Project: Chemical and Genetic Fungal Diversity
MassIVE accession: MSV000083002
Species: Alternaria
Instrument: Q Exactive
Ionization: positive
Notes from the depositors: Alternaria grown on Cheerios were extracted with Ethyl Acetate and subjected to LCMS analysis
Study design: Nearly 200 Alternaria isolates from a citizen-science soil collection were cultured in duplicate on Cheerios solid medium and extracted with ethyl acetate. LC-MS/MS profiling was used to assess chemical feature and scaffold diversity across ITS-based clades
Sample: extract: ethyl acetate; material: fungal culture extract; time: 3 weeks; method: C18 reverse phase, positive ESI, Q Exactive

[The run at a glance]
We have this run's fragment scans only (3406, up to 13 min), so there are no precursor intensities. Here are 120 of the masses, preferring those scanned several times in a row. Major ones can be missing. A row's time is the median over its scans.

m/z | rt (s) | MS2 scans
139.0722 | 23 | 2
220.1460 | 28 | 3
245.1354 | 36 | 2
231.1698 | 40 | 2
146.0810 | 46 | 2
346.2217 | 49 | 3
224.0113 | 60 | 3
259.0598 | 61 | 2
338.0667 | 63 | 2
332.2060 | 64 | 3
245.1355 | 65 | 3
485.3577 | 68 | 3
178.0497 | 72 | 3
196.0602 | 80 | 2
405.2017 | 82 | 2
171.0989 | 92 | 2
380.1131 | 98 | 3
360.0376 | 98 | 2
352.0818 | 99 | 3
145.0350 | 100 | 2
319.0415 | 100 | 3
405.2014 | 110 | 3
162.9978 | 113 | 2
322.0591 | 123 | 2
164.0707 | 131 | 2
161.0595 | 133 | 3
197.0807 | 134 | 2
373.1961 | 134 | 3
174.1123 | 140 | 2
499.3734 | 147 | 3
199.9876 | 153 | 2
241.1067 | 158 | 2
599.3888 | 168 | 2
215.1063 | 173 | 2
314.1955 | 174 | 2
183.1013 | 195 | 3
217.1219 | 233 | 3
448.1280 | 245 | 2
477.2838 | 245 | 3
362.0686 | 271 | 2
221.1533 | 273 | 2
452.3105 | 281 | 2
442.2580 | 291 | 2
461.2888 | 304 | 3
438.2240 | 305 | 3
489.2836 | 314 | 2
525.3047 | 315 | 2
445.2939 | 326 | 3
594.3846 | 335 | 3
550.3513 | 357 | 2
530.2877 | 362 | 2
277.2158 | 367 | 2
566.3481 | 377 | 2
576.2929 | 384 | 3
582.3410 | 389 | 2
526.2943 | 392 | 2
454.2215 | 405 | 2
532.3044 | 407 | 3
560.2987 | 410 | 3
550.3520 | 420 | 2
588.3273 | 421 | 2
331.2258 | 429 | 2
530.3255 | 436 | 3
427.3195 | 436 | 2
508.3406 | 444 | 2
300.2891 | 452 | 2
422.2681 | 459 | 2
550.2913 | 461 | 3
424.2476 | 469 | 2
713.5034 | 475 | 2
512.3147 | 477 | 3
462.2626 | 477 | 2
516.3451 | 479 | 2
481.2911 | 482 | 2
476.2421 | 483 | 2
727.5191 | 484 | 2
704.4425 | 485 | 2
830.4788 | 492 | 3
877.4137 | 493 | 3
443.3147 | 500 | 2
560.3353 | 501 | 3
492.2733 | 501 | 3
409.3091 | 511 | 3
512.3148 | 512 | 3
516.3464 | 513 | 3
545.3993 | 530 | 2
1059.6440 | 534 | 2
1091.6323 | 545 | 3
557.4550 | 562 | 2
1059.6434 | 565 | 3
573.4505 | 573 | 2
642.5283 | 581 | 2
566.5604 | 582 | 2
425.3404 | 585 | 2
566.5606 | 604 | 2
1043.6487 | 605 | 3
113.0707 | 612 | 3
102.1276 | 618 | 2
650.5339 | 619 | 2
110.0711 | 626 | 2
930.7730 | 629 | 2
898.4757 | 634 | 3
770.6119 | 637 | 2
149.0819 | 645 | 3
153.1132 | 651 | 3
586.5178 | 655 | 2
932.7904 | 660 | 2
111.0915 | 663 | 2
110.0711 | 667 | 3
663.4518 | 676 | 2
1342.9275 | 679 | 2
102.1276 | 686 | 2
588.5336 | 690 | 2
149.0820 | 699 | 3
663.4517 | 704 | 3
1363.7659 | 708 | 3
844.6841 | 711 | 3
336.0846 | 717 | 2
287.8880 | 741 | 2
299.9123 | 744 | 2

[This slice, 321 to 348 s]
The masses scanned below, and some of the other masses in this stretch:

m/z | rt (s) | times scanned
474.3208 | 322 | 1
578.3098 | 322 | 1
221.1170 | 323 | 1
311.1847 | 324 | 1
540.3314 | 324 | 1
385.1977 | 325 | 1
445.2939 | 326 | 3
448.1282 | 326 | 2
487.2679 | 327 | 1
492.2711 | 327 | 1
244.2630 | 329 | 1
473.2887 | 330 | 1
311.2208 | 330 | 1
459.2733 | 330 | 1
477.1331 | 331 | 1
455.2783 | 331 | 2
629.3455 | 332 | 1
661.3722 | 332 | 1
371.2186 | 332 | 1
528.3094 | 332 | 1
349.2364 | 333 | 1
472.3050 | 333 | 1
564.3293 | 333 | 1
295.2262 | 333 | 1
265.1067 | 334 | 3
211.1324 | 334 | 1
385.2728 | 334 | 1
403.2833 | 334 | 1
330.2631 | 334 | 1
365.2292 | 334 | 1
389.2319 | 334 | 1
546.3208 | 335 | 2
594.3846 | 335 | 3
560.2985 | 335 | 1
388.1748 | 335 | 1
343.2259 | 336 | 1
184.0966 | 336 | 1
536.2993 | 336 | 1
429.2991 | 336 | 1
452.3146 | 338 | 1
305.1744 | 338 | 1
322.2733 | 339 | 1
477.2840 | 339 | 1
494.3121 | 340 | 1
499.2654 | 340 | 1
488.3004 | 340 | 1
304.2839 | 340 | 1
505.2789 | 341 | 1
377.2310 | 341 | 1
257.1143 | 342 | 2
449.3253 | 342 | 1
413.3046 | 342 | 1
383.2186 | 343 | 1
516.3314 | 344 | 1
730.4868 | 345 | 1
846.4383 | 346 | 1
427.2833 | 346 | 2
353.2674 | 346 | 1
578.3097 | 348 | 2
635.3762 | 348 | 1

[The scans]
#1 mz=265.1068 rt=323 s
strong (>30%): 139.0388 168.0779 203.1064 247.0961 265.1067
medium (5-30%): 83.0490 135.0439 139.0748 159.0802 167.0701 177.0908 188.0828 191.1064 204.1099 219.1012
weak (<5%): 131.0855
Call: Composition C14H17O5+; not identified further. Estimated probability 1.00.
Peak formulas, by exact mass: 83.0490 = C5H7O+ | 131.0855 = C10H11+ | 135.0439 = C8H7O2+ | 139.0388 = C7H7O3+ | 139.0748 = C8H11O2+ | 159.0802 = C11H11O+ | 167.0701 = C9H11O3+ (C5H6O2 lost) | 168.0779 = C9H12O3+• | 177.0908 = C11H13O2+ (C3H4O3 lost) | 191.1064 = C12H15O2+ (C2H2O3 lost) | 203.1064 = C13H15O2+ (CH2O3 lost) | 219.1012 = C13H15O3+ (CH2O2 lost) | 247.0961 = C14H15O4+ (H2O lost) | 265.1067 = precursor

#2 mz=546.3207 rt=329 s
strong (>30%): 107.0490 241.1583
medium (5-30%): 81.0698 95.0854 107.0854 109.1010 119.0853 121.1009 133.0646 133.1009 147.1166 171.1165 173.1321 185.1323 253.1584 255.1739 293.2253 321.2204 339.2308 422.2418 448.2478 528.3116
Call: Likely formula C34H43NO5 ([M+H]+, ion C34H44NO5+). Estimated probability 0.82.
Peak formulas, by exact mass: 81.0698 = C6H9+ | 95.0854 = C7H11+ | 107.0490 = C7H7O+ | 107.0854 = C8H11+ | 109.1010 = C8H13+ | 119.0853 = C9H11+ | 133.0646 = C9H9O+ | 133.1009 = C10H13+ | 147.1166 = C11H15+ | 171.1165 = C13H15+ | 173.1321 = C13H17+ | 185.1323 = C14H17+ | 241.1583 = C17H21O+ | 253.1584 = C18H21O+ | 255.1739 = C18H23O+ | 293.2253 = C22H29+ | 321.2204 = C23H29O+ | 339.2308 = C23H31O2+ | 448.2478 = C28H34NO4+ (C6H10O lost) | 528.3116 = C34H42NO4+ (H2O lost)

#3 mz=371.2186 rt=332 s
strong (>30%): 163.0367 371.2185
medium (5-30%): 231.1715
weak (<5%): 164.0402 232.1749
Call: Likely formula C21H32O4 ([M+Na]+, ion C21H32NaO4+). Estimated probability 0.89.
Peak formulas, by exact mass: 163.0367 = C7H8NaO3+ | 231.1715 = C14H24NaO+ | 371.2185 = precursor
Structure candidates for C21H32O4 [M+Na]+, most likely first: ACTG toxin B, CC(C)=CCC=C(C)C1CCC(C)(O)C1CC1=C(O)CCC(O)C1=O 6% | CC(C)=CCCC(C)C1(O)CCC2(C)OC3=C(CC21)C(=O)C(O)CC3 6% | Tricycloalternarene I, CC(C)=CCCC(C)(O)C1CCC2(C)OC3=C(CC12)C(=O)C(O)CC3 4% | not listed 84%

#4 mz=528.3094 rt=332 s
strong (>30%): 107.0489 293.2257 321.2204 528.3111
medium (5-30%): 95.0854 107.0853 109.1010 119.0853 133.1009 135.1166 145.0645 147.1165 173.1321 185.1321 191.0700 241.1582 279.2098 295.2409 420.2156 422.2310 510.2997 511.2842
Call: Composition C34H42NO4+; not identified further. Estimated probability 0.98.
Peak formulas, by exact mass: 95.0854 = C7H11+ | 107.0489 = C7H7O+ | 107.0853 = C8H11+ | 109.1010 = C8H13+ | 119.0853 = C9H11+ | 133.1009 = C10H13+ | 135.1166 = C10H15+ | 145.0645 = C10H9O+ | 147.1165 = C11H15+ | 173.1321 = C13H17+ | 185.1321 = C14H17+ | 191.0700 = C11H11O3+ | 241.1582 = C17H21O+ | 279.2098 = C21H27+ | 293.2257 = C22H29+ | 295.2409 = C22H31+ | 321.2204 = C23H29O+ | 420.2156 = C26H30NO4+ | 422.2310 = C26H32NO4+ | 510.2997 = C34H40NO3+ (H2O lost) | 511.2842 = C34H39O4+ (NH3 lost) | 528.3111 = precursor

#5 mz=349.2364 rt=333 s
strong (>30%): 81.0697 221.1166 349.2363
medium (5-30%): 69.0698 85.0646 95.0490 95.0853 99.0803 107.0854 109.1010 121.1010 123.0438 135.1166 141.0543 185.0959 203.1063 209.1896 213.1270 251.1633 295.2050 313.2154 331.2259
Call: Elutes with scan 3, and the two masses fit one molecule, C21H32O4, as [M+Na]+ there and [M+H]+ here. That would make the ion C21H33O4+.
Peak formulas, by exact mass: 69.0698 = C5H9+ | 81.0697 = C6H9+ | 85.0646 = C5H9O+ | 95.0490 = C6H7O+ | 95.0853 = C7H11+ | 99.0803 = C6H11O+ | 107.0854 = C8H11+ | 109.1010 = C8H13+ | 123.0438 = C7H7O2+ | 135.1166 = C10H15+ | 141.0543 = C7H9O3+ | 185.0959 = C13H13O+ | 203.1063 = C13H15O2+ | 209.1896 = C14H25O+ | 221.1166 = C13H17O3+ | 251.1633 = C15H23O3+ (C6H10O lost) | 295.2050 = C21H27O+ (3 H2O lost) | 313.2154 = C21H29O2+ (2 H2O lost) | 331.2259 = C21H31O3+ (H2O lost) | 349.2363 = precursor

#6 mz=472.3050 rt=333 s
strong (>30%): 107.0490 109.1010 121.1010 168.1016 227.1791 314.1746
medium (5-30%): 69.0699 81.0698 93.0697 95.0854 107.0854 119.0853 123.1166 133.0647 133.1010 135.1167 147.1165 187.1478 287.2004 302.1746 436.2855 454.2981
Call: Composition C28H42NO5+; not identified further. Estimated probability 1.00.
Peak formulas, by exact mass: 69.0699 = C5H9+ | 81.0698 = C6H9+ | 93.0697 = C7H9+ | 95.0854 = C7H11+ | 107.0490 = C7H7O+ | 107.0854 = C8H11+ | 109.1010 = C8H13+ | 119.0853 = C9H11+ | 123.1166 = C9H15+ | 133.0647 = C9H9O+ | 133.1010 = C10H13+ | 135.1167 = C10H15+ | 147.1165 = C11H15+ | 168.1016 = C9H14NO2+ | 187.1478 = C14H19+ | 227.1791 = C17H23+ | 287.2004 = C19H27O2+ | 302.1746 = C18H24NO3+ | 314.1746 = C19H24NO3+ | 436.2855 = C28H38NO3+ (2 H2O lost)

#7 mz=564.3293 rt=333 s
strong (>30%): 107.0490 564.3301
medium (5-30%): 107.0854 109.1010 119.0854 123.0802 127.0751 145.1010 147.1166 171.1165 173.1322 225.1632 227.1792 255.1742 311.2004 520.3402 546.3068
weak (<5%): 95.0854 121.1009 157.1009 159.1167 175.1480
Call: Neutral losses: CO2 to 520.3402. Low-mass fragments fit 173.1322 C13H17+, 171.1165 C13H15+, 159.1167 C12H15+, 157.1009 C12H13+, 147.1166 C11H15+, 145.1010 C11H13+, 127.0751 C7H11O2+, 123.0802 C8H11O+, 119.0854 C9H11+, 109.1010 C8H13+, 107.0854 C8H11+, 107.0490 C7H7O+, 95.0854 C7H11+. Tentative formulas, best first: C27H51NO9P+ 0.30; C34H46NO6+ 0.13.

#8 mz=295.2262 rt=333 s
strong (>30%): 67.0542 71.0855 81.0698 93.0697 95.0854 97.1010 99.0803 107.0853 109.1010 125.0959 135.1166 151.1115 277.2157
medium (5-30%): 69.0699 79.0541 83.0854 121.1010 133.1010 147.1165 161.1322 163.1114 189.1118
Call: A weak lead: FA 18:3;O, C18H30O3, [M+H]+. Estimated probability 0.55.
Peak formulas, by exact mass: 67.0542 = C5H7+ | 69.0699 = C5H9+ | 71.0855 = C5H11+ | 79.0541 = C6H7+ | 81.0698 = C6H9+ | 83.0854 = C6H11+ | 93.0697 = C7H9+ | 95.0854 = C7H11+ | 97.1010 = C7H13+ | 99.0803 = C6H11O+ | 107.0853 = C8H11+ | 109.1010 = C8H13+ | 125.0959 = C8H13O+ | 133.1010 = C10H13+ | 135.1166 = C10H15+ | 147.1165 = C11H15+ | 151.1115 = C10H15O+ | 161.1322 = C12H17+ | 163.1114 = C11H15O+ | 277.2157 = C18H29O2+ (H2O lost)

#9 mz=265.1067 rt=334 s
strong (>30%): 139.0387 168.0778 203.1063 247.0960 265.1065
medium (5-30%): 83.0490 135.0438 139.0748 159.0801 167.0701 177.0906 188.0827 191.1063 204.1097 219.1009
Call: Composition C14H17O5+; not identified further. Estimated probability 1.00.
Peak formulas, by exact mass: 83.0490 = C5H7O+ | 135.0438 = C8H7O2+ | 139.0387 = C7H7O3+ | 139.0748 = C8H11O2+ | 159.0801 = C11H11O+ | 167.0701 = C9H11O3+ (C5H6O2 lost) | 168.0778 = C9H12O3+• | 177.0906 = C11H13O2+ (C3H4O3 lost) | 191.1063 = C12H15O2+ (C2H2O3 lost) | 203.1063 = C13H15O2+ (CH2O3 lost) | 219.1009 = C13H15O3+ (CH2O2 lost) | 247.0960 = C14H15O4+ (H2O lost) | 265.1065 = precursor

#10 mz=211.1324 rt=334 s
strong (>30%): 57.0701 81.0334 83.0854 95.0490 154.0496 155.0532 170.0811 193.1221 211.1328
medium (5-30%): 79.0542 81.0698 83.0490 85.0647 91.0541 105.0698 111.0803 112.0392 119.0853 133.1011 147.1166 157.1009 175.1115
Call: Composition C12H19O3+; not identified further. Estimated probability 1.00.
Peak formulas, by exact mass: 57.0701 = C4H9+ | 79.0542 = C6H7+ | 81.0334 = C5H5O+ | 81.0698 = C6H9+ | 83.0490 = C5H7O+ | 83.0854 = C6H11+ | 85.0647 = C5H9O+ | 91.0541 = C7H7+ | 95.0490 = C6H7O+ | 105.0698 = C8H9+ | 111.0803 = C7H11O+ | 119.0853 = C9H11+ (C3H8O3 lost) | 133.1011 = C10H13+ (C2H6O3 lost) | 147.1166 = C11H15+ (CH2O2 + H2O lost) | 157.1009 = C12H13+ (3 H2O lost) | 175.1115 = C12H15O+ (2 H2O lost) | 193.1221 = C12H17O2+ (H2O lost) | 211.1328 = precursor

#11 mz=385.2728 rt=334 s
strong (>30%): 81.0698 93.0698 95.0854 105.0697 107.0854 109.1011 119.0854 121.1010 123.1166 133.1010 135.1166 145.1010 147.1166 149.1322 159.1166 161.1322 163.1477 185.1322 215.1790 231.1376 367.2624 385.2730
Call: Composition C25H37O3+; not identified further. Estimated probability 1.00.
Peak formulas, by exact mass: 81.0698 = C6H9+ | 93.0698 = C7H9+ | 95.0854 = C7H11+ | 105.0697 = C8H9+ | 107.0854 = C8H11+ | 109.1011 = C8H13+ | 119.0854 = C9H11+ | 123.1166 = C9H15+ | 133.1010 = C10H13+ | 135.1166 = C10H15+ | 145.1010 = C11H13+ | 147.1166 = C11H15+ | 149.1322 = C11H17+ | 159.1166 = C12H15+ | 161.1322 = C12H17+ | 163.1477 = C12H19+ | 185.1322 = C14H17+ | 215.1790 = C16H23+ | 231.1376 = C15H19O2+ | 367.2624 = C25H35O2+ (H2O lost) | 385.2730 = precursor

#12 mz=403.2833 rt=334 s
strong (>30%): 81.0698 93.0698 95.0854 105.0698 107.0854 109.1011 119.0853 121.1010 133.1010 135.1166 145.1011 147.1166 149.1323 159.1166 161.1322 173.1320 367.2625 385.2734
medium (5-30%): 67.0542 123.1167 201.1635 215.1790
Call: [M+H]+ of C25H38O4; best candidate, uncertain: terpestacin, CC1=CCC2(C)C(=O)C(O)=C(C(C)CO)C2CC=C(C)C(O)CCC(C)=CCC1. Estimated probability 0.51.
Peak formulas, by exact mass: 67.0542 = C5H7+ | 81.0698 = C6H9+ | 93.0698 = C7H9+ | 95.0854 = C7H11+ | 105.0698 = C8H9+ | 107.0854 = C8H11+ | 109.1011 = C8H13+ | 119.0853 = C9H11+ | 123.1167 = C9H15+ | 133.1010 = C10H13+ | 135.1166 = C10H15+ | 145.1011 = C11H13+ | 147.1166 = C11H15+ | 149.1323 = C11H17+ | 159.1166 = C12H15+ | 161.1322 = C12H17+ | 173.1320 = C13H17+ | 201.1635 = C15H21+ | 215.1790 = C16H23+ | 367.2625 = C25H35O2+ (2 H2O lost) | 385.2734 = C25H37O3+ (H2O lost)
Structure candidates for C25H38O4 [M+H]+, most likely first: terpestacin, CC1=CCC2(C)C(=O)C(O)=C(C(C)CO)C2CC=C(C)C(O)CCC(C)=CCC1 51% | not listed 49%

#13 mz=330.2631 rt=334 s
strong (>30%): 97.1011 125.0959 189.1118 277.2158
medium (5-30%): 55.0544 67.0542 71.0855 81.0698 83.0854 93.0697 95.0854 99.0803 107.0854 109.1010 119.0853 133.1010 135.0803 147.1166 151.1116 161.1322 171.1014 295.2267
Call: Composition C18H36NO4+; not identified further. Estimated probability 1.00.
Peak formulas, by exact mass: 55.0544 = C4H7+ | 67.0542 = C5H7+ | 71.0855 = C5H11+ | 81.0698 = C6H9+ | 83.0854 = C6H11+ | 93.0697 = C7H9+ | 95.0854 = C7H11+ | 97.1011 = C7H13+ | 99.0803 = C6H11O+ | 107.0854 = C8H11+ | 109.1010 = C8H13+ | 119.0853 = C9H11+ | 125.0959 = C8H13O+ | 133.1010 = C10H13+ | 135.0803 = C9H11O+ | 147.1166 = C11H15+ | 151.1116 = C10H15O+ | 161.1322 = C12H17+ | 171.1014 = C9H15O3+ | 189.1118 = C9H17O4+ | 277.2158 = C18H29O2+ (2 H2O + NH3 lost) | 295.2267 = C18H31O3+ (H2O + NH3 lost)

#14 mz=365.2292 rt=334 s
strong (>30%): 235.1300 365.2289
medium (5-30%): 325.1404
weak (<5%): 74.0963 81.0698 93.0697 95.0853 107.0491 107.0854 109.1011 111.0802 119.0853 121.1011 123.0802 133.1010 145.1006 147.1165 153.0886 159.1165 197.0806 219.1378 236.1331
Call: Likely formula C19H34O5 ([M+Na]+, ion C19H34NaO5+). Estimated probability 0.89.
Peak formulas, by exact mass: 81.0698 = C6H9+ | 93.0697 = C7H9+ | 95.0853 = C7H11+ | 107.0491 = C7H7O+ | 107.0854 = C8H11+ | 109.1011 = C8H13+ | 111.0802 = C7H11O+ | 119.0853 = C9H11+ | 123.0802 = C8H11O+ | 133.1010 = C10H13+ | 145.1006 = C11H13+ | 147.1165 = C11H15+ | 153.0886 = C7H14NaO2+ | 159.1165 = C12H15+ | 197.0806 = C10H13O4+ | 235.1300 = C12H20NaO3+ | 365.2289 = precursor

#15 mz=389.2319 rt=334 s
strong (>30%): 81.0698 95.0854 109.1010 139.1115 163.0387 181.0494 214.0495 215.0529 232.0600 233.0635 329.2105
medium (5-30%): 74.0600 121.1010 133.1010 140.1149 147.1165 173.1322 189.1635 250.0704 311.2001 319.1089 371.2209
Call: Best ion formula, uncertain: C23H33O5+. Estimated probability 0.81.
Peak formulas, by exact mass: 81.0698 = C6H9+ | 95.0854 = C7H11+ | 109.1010 = C8H13+ | 133.1010 = C10H13+ | 139.1115 = C9H15O+ | 147.1165 = C11H15+ | 163.0387 = C9H7O3+ | 173.1322 = C13H17+ | 181.0494 = C9H9O4+ | 189.1635 = C14H21+ | 311.2001 = C21H27O2+ (C2H6O3 lost) | 329.2105 = C21H29O3+ (C2H4O2 lost) | 371.2209 = C23H31O4+ (H2O lost)

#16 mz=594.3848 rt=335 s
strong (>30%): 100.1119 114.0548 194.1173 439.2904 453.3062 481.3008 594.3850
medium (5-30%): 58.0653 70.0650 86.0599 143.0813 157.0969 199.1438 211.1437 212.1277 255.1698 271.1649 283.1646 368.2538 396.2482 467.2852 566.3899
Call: Likely formula C30H51N5O7 ([M+H]+, ion C30H52N5O7+). Estimated probability 1.00.
Peak formulas, by exact mass: 58.0653 = C3H8N+ | 70.0650 = C4H8N+ | 86.0599 = C4H8NO+ | 100.1119 = C6H14N+ | 114.0548 = C5H8NO2+ | 143.0813 = C6H11N2O2+ | 157.0969 = C7H13N2O2+ | 194.1173 = C11H16NO2+ | 199.1438 = C10H19N2O2+ | 211.1437 = C11H19N2O2+ | 212.1277 = C11H18NO3+ | 255.1698 = C13H23N2O3+ | 271.1649 = C13H23N2O4+ | 283.1646 = C14H23N2O4+ | 368.2538 = C19H34N3O4+ | 396.2482 = C20H34N3O5+ | 439.2904 = C22H39N4O5+ | 453.3062 = C23H41N4O5+ | 467.2852 = C23H39N4O6+ | 481.3008 = C24H41N4O6+ | 566.3899 = C29H52N5O6+ (CO lost) | 594.3850 = precursor
Structure candidates for C30H51N5O7 [M+H]+, most likely first: Destruxin B, CCC(C)C1N=C(O)C2CCCN2C(=O)C(CC(C)C)OC(=O)CCN=C(O)C(C)N(C)C(=O)C(C(C)C)N(C)C1=O 10% | Bursaphelocide-B, CCC(C)C1N=C(O)C2CCCN2C(=O)C(C(C)CC)OC(=O)CCN=C(O)C(C)N(C)C(=O)C(C(C)C)N(C)C1=O 5% | not listed 85%

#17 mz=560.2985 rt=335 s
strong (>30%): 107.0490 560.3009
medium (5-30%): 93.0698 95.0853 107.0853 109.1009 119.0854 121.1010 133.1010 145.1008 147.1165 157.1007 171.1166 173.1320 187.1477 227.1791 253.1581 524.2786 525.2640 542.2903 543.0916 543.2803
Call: Best ion formula, uncertain: C34H42NO6+. Estimated probability 0.61.
Peak formulas, by exact mass: 93.0698 = C7H9+ | 95.0853 = C7H11+ | 107.0490 = C7H7O+ | 107.0853 = C8H11+ | 109.1009 = C8H13+ | 119.0854 = C9H11+ | 133.1010 = C10H13+ | 145.1008 = C11H13+ | 147.1165 = C11H15+ | 157.1007 = C12H13+ | 171.1166 = C13H15+ | 173.1320 = C13H17+ | 187.1477 = C14H19+ | 227.1791 = C17H23+ | 253.1581 = C18H21O+ | 524.2786 = C34H38NO4+ (2 H2O lost) | 525.2640 = C34H37O5+ (H2O + NH3 lost) | 542.2903 = C34H40NO5+ (H2O lost) | 560.3009 = precursor

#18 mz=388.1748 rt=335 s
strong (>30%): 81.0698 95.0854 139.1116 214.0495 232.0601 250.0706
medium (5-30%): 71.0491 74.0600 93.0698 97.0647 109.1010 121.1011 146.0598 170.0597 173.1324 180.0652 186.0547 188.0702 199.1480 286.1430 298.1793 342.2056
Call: Composition C21H26NO6+; not identified further. Estimated probability 0.98.
Peak formulas, by exact mass: 71.0491 = C4H7O+ | 74.0600 = C3H8NO+ | 81.0698 = C6H9+ | 93.0698 = C7H9+ | 95.0854 = C7H11+ | 97.0647 = C6H9O+ | 109.1010 = C8H13+ | 139.1116 = C9H15O+ | 146.0598 = C9H8NO+ | 170.0597 = C11H8NO+ | 173.1324 = C13H17+ | 180.0652 = C9H10NO3+ | 186.0547 = C11H8NO2+ | 188.0702 = C11H10NO2+ | 199.1480 = C15H19+ | 214.0495 = C12H8NO3+ | 232.0601 = C12H10NO4+ | 250.0706 = C12H12NO5+ | 286.1430 = C17H20NO3+ | 298.1793 = C19H24NO2+ (C2H2O4 lost)

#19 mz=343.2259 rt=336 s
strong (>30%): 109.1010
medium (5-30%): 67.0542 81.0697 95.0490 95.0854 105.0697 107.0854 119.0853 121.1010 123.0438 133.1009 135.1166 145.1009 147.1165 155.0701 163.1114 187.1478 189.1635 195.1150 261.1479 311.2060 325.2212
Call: Composition C22H31O3+; not identified further. Estimated probability 1.00.
Peak formulas, by exact mass: 67.0542 = C5H7+ | 81.0697 = C6H9+ | 95.0490 = C6H7O+ | 95.0854 = C7H11+ | 105.0697 = C8H9+ | 107.0854 = C8H11+ | 109.1010 = C8H13+ | 119.0853 = C9H11+ | 123.0438 = C7H7O2+ | 133.1009 = C10H13+ | 135.1166 = C10H15+ | 145.1009 = C11H13+ | 147.1165 = C11H15+ | 155.0701 = C8H11O3+ | 163.1114 = C11H15O+ | 187.1478 = C14H19+ | 189.1635 = C14H21+ | 261.1479 = C16H21O3+ (C6H10 lost)

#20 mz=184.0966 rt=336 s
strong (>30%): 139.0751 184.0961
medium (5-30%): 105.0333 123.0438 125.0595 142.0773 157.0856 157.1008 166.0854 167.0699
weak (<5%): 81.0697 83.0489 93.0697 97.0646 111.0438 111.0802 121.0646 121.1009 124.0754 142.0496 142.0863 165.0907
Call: Likely formula C9H13NO3 ([M+H]+, ion C9H14NO3+). Estimated probability 0.92.
Peak formulas, by exact mass: 81.0697 = C6H9+ | 83.0489 = C5H7O+ | 93.0697 = C7H9+ (C2H5NO3 lost) | 97.0646 = C6H9O+ (C3H5NO2 lost) | 105.0333 = C7H5O+ | 111.0438 = C6H7O2+ (C3H7NO lost) | 111.0802 = C7H11O+ (C2H3NO2 lost) | 121.0646 = C8H9O+ (CH5NO2 lost) | 123.0438 = C7H7O2+ (C2H7NO lost) | 124.0754 = C7H10NO+ (C2H4O2 lost) | 125.0595 = C7H9O2+ (C2H5NO lost) | 139.0751 = C8H11O2+ (CH3NO lost) | 142.0496 = C6H8NO3+ (C3H6 lost) | 142.0863 = C7H12NO2+ (C2H2O lost) | 157.0856 = C8H13O3+ (HCN lost) | 166.0854 = C9H12NO2+ (H2O lost) | 167.0699 = C9H11O3+ (NH3 lost) | 184.0961 = precursor
Structure candidates for C9H13NO3 [M+H]+, most likely first: 3-Aipta, CC(=O)C1=C(O)C(C(C)C)NC1=O 20% | not listed 80%

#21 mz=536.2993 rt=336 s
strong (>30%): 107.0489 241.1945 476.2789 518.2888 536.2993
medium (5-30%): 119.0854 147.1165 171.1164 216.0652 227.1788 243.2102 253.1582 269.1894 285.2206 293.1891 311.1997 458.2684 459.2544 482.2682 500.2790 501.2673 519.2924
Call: Best ion formula, uncertain: C32H42NO6+. Estimated probability 0.88.
Peak formulas, by exact mass: 107.0489 = C7H7O+ | 119.0854 = C9H11+ | 147.1165 = C11H15+ | 171.1164 = C13H15+ | 216.0652 = C12H10NO3+ | 227.1788 = C17H23+ | 241.1945 = C18H25+ | 243.2102 = C18H27+ | 253.1582 = C18H21O+ | 269.1894 = C19H25O+ | 285.2206 = C20H29O+ | 293.1891 = C21H25O+ | 311.1997 = C21H27O2+ | 458.2684 = C30H36NO3+ (C2H6O3 lost) | 476.2789 = C30H38NO4+ (C2H4O2 lost) | 482.2682 = C32H36NO3+ (3 H2O lost) | 500.2790 = C32H38NO4+ (2 H2O lost) | 518.2888 = C32H40NO5+ (H2O lost) | 536.2993 = precursor

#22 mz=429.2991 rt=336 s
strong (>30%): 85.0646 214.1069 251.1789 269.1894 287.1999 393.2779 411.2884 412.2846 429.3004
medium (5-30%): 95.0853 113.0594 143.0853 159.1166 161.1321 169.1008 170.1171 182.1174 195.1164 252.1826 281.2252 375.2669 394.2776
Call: Composition C27H41O4+; not identified further. Estimated probability 0.93.
Peak formulas, by exact mass: 85.0646 = C5H9O+ | 95.0853 = C7H11+ | 113.0594 = C6H9O2+ | 143.0853 = C11H11+ | 159.1166 = C12H15+ | 161.1321 = C12H17+ | 169.1008 = C13H13+ | 195.1164 = C15H15+ | 251.1789 = C19H23+ | 269.1894 = C19H25O+ | 281.2252 = C21H29+ | 287.1999 = C19H27O2+ | 375.2669 = C27H35O+ (3 H2O lost) | 393.2779 = C27H37O2+ (2 H2O lost) | 411.2884 = C27H39O3+ (H2O lost) | 429.3004 = precursor

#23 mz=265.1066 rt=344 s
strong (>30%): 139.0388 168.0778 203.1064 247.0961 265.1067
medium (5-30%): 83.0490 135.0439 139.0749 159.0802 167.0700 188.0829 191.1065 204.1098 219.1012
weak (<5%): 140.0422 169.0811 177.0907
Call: Composition C14H17O5+; not identified further. Estimated probability 1.00.
Peak formulas, by exact mass: 83.0490 = C5H7O+ | 135.0439 = C8H7O2+ | 139.0388 = C7H7O3+ | 139.0749 = C8H11O2+ | 159.0802 = C11H11O+ | 167.0700 = C9H11O3+ (C5H6O2 lost) | 168.0778 = C9H12O3+• | 177.0907 = C11H13O2+ (C3H4O3 lost) | 191.1065 = C12H15O2+ (C2H2O3 lost) | 203.1064 = C13H15O2+ (CH2O3 lost) | 219.1012 = C13H15O3+ (CH2O2 lost) | 247.0961 = C14H15O4+ (H2O lost) | 265.1067 = precursor

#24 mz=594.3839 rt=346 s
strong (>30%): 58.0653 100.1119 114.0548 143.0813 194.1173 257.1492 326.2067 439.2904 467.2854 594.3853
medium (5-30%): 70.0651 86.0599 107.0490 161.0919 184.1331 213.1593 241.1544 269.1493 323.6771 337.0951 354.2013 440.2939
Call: Likely formula C30H51N5O7 ([M+H]+, ion C30H52N5O7+). Estimated probability 1.00. Likely class: Peptidomimetics.
Peak formulas, by exact mass: 58.0653 = C3H8N+ | 70.0651 = C4H8N+ | 86.0599 = C4H8NO+ | 100.1119 = C6H14N+ | 107.0490 = C7H7O+ | 114.0548 = C5H8NO2+ | 143.0813 = C6H11N2O2+ | 161.0919 = C6H13N2O3+ | 184.1331 = C10H18NO2+ | 194.1173 = C11H16NO2+ | 213.1593 = C11H21N2O2+ | 241.1544 = C12H21N2O3+ | 257.1492 = C12H21N2O4+ | 269.1493 = C13H21N2O4+ | 326.2067 = C16H28N3O4+ | 354.2013 = C17H28N3O5+ | 439.2904 = C22H39N4O5+ | 467.2854 = C23H39N4O6+ | 594.3853 = precursor

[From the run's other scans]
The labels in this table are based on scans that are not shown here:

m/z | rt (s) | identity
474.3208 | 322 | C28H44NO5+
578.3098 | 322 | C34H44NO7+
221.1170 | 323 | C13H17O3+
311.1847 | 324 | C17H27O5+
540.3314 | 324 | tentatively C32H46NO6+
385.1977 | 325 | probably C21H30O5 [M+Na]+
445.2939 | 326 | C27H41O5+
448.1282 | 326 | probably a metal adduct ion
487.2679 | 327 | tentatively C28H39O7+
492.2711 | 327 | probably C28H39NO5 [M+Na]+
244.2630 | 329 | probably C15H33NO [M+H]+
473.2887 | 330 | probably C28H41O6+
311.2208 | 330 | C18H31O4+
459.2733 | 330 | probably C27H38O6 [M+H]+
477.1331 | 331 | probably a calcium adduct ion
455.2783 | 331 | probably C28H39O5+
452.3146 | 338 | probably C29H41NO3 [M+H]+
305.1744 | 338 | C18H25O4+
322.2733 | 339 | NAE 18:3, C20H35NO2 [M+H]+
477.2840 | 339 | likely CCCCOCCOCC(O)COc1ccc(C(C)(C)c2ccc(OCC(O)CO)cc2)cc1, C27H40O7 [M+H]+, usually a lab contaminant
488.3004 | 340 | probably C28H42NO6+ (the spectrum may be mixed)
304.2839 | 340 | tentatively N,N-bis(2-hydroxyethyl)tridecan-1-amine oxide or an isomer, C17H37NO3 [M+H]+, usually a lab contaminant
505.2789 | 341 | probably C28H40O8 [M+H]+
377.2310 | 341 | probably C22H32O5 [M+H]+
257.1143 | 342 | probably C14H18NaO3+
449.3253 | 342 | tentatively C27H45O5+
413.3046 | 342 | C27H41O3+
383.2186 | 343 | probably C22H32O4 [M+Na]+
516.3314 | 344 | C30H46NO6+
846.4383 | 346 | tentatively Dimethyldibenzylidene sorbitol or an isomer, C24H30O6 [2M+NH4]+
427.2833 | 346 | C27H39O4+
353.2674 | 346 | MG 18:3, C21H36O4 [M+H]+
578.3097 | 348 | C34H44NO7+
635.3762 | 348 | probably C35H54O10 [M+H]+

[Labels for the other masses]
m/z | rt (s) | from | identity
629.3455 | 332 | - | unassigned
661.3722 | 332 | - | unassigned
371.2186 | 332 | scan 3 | probably C21H32O4 [M+Na]+
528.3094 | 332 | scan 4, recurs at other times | C34H42NO4+ (perhaps background, or a peak's tail)
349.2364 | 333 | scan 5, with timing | probably [M+H]+ of the molecule that gives 371.2186 (C21H32O4)
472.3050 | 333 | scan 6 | C28H42NO5+
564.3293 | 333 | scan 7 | unassigned
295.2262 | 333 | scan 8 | tentatively FA 18:3;O, C18H30O3 [M+H]+
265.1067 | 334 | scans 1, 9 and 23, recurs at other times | C14H17O5+ (perhaps background, or a peak's tail)
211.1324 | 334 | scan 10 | C12H19O3+
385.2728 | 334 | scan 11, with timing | probably [M+H-H2O]+ of the molecule that gives 403.2833 (tentatively terpestacin)
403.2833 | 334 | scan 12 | tentatively terpestacin, C25H38O4 [M+H]+
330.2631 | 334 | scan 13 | C18H36NO4+
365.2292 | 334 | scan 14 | probably C19H34O5 [M+Na]+
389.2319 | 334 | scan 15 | tentatively C23H33O5+
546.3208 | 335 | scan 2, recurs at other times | probably C34H43NO5 [M+H]+ (perhaps background, or a peak's tail)
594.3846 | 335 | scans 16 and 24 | probably C30H51N5O7 [M+H]+
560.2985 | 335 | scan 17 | tentatively C34H42NO6+
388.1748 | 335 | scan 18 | C21H26NO6+
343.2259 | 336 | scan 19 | C22H31O3+
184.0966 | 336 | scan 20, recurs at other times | probably C9H13NO3 [M+H]+ (perhaps background, or a peak's tail)
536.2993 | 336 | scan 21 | tentatively C32H42NO6+
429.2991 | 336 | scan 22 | C27H41O4+
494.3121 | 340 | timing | probably [M+NH4]+ of the molecule that gives 477.2840 (C27H40O7), usually a lab contaminant
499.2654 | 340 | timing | probably [M+Na]+ of the molecule that gives 477.2840 (C27H40O7), usually a lab contaminant
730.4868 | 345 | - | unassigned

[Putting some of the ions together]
- At 332 s, 2 masses probably come from one molecule, C21H32O4: 371.2186 [M+Na]+ and 349.2364 [M+H]+.
- At 334 s, 2 masses probably come from one molecule, tentatively terpestacin (C25H38O4): 403.2833 [M+H]+ and 385.2728 [M+H-H2O]+.
- At 339 s, 3 masses probably come from one molecule, likely CCCCOCCOCC(O)COc1ccc(C(C)(C)c2ccc(OCC(O)CO)cc2)cc1 (C27H40O7), usually a lab contaminant: 477.2840 [M+H]+, 499.2654 [M+Na]+ and 494.3121 [M+NH4]+.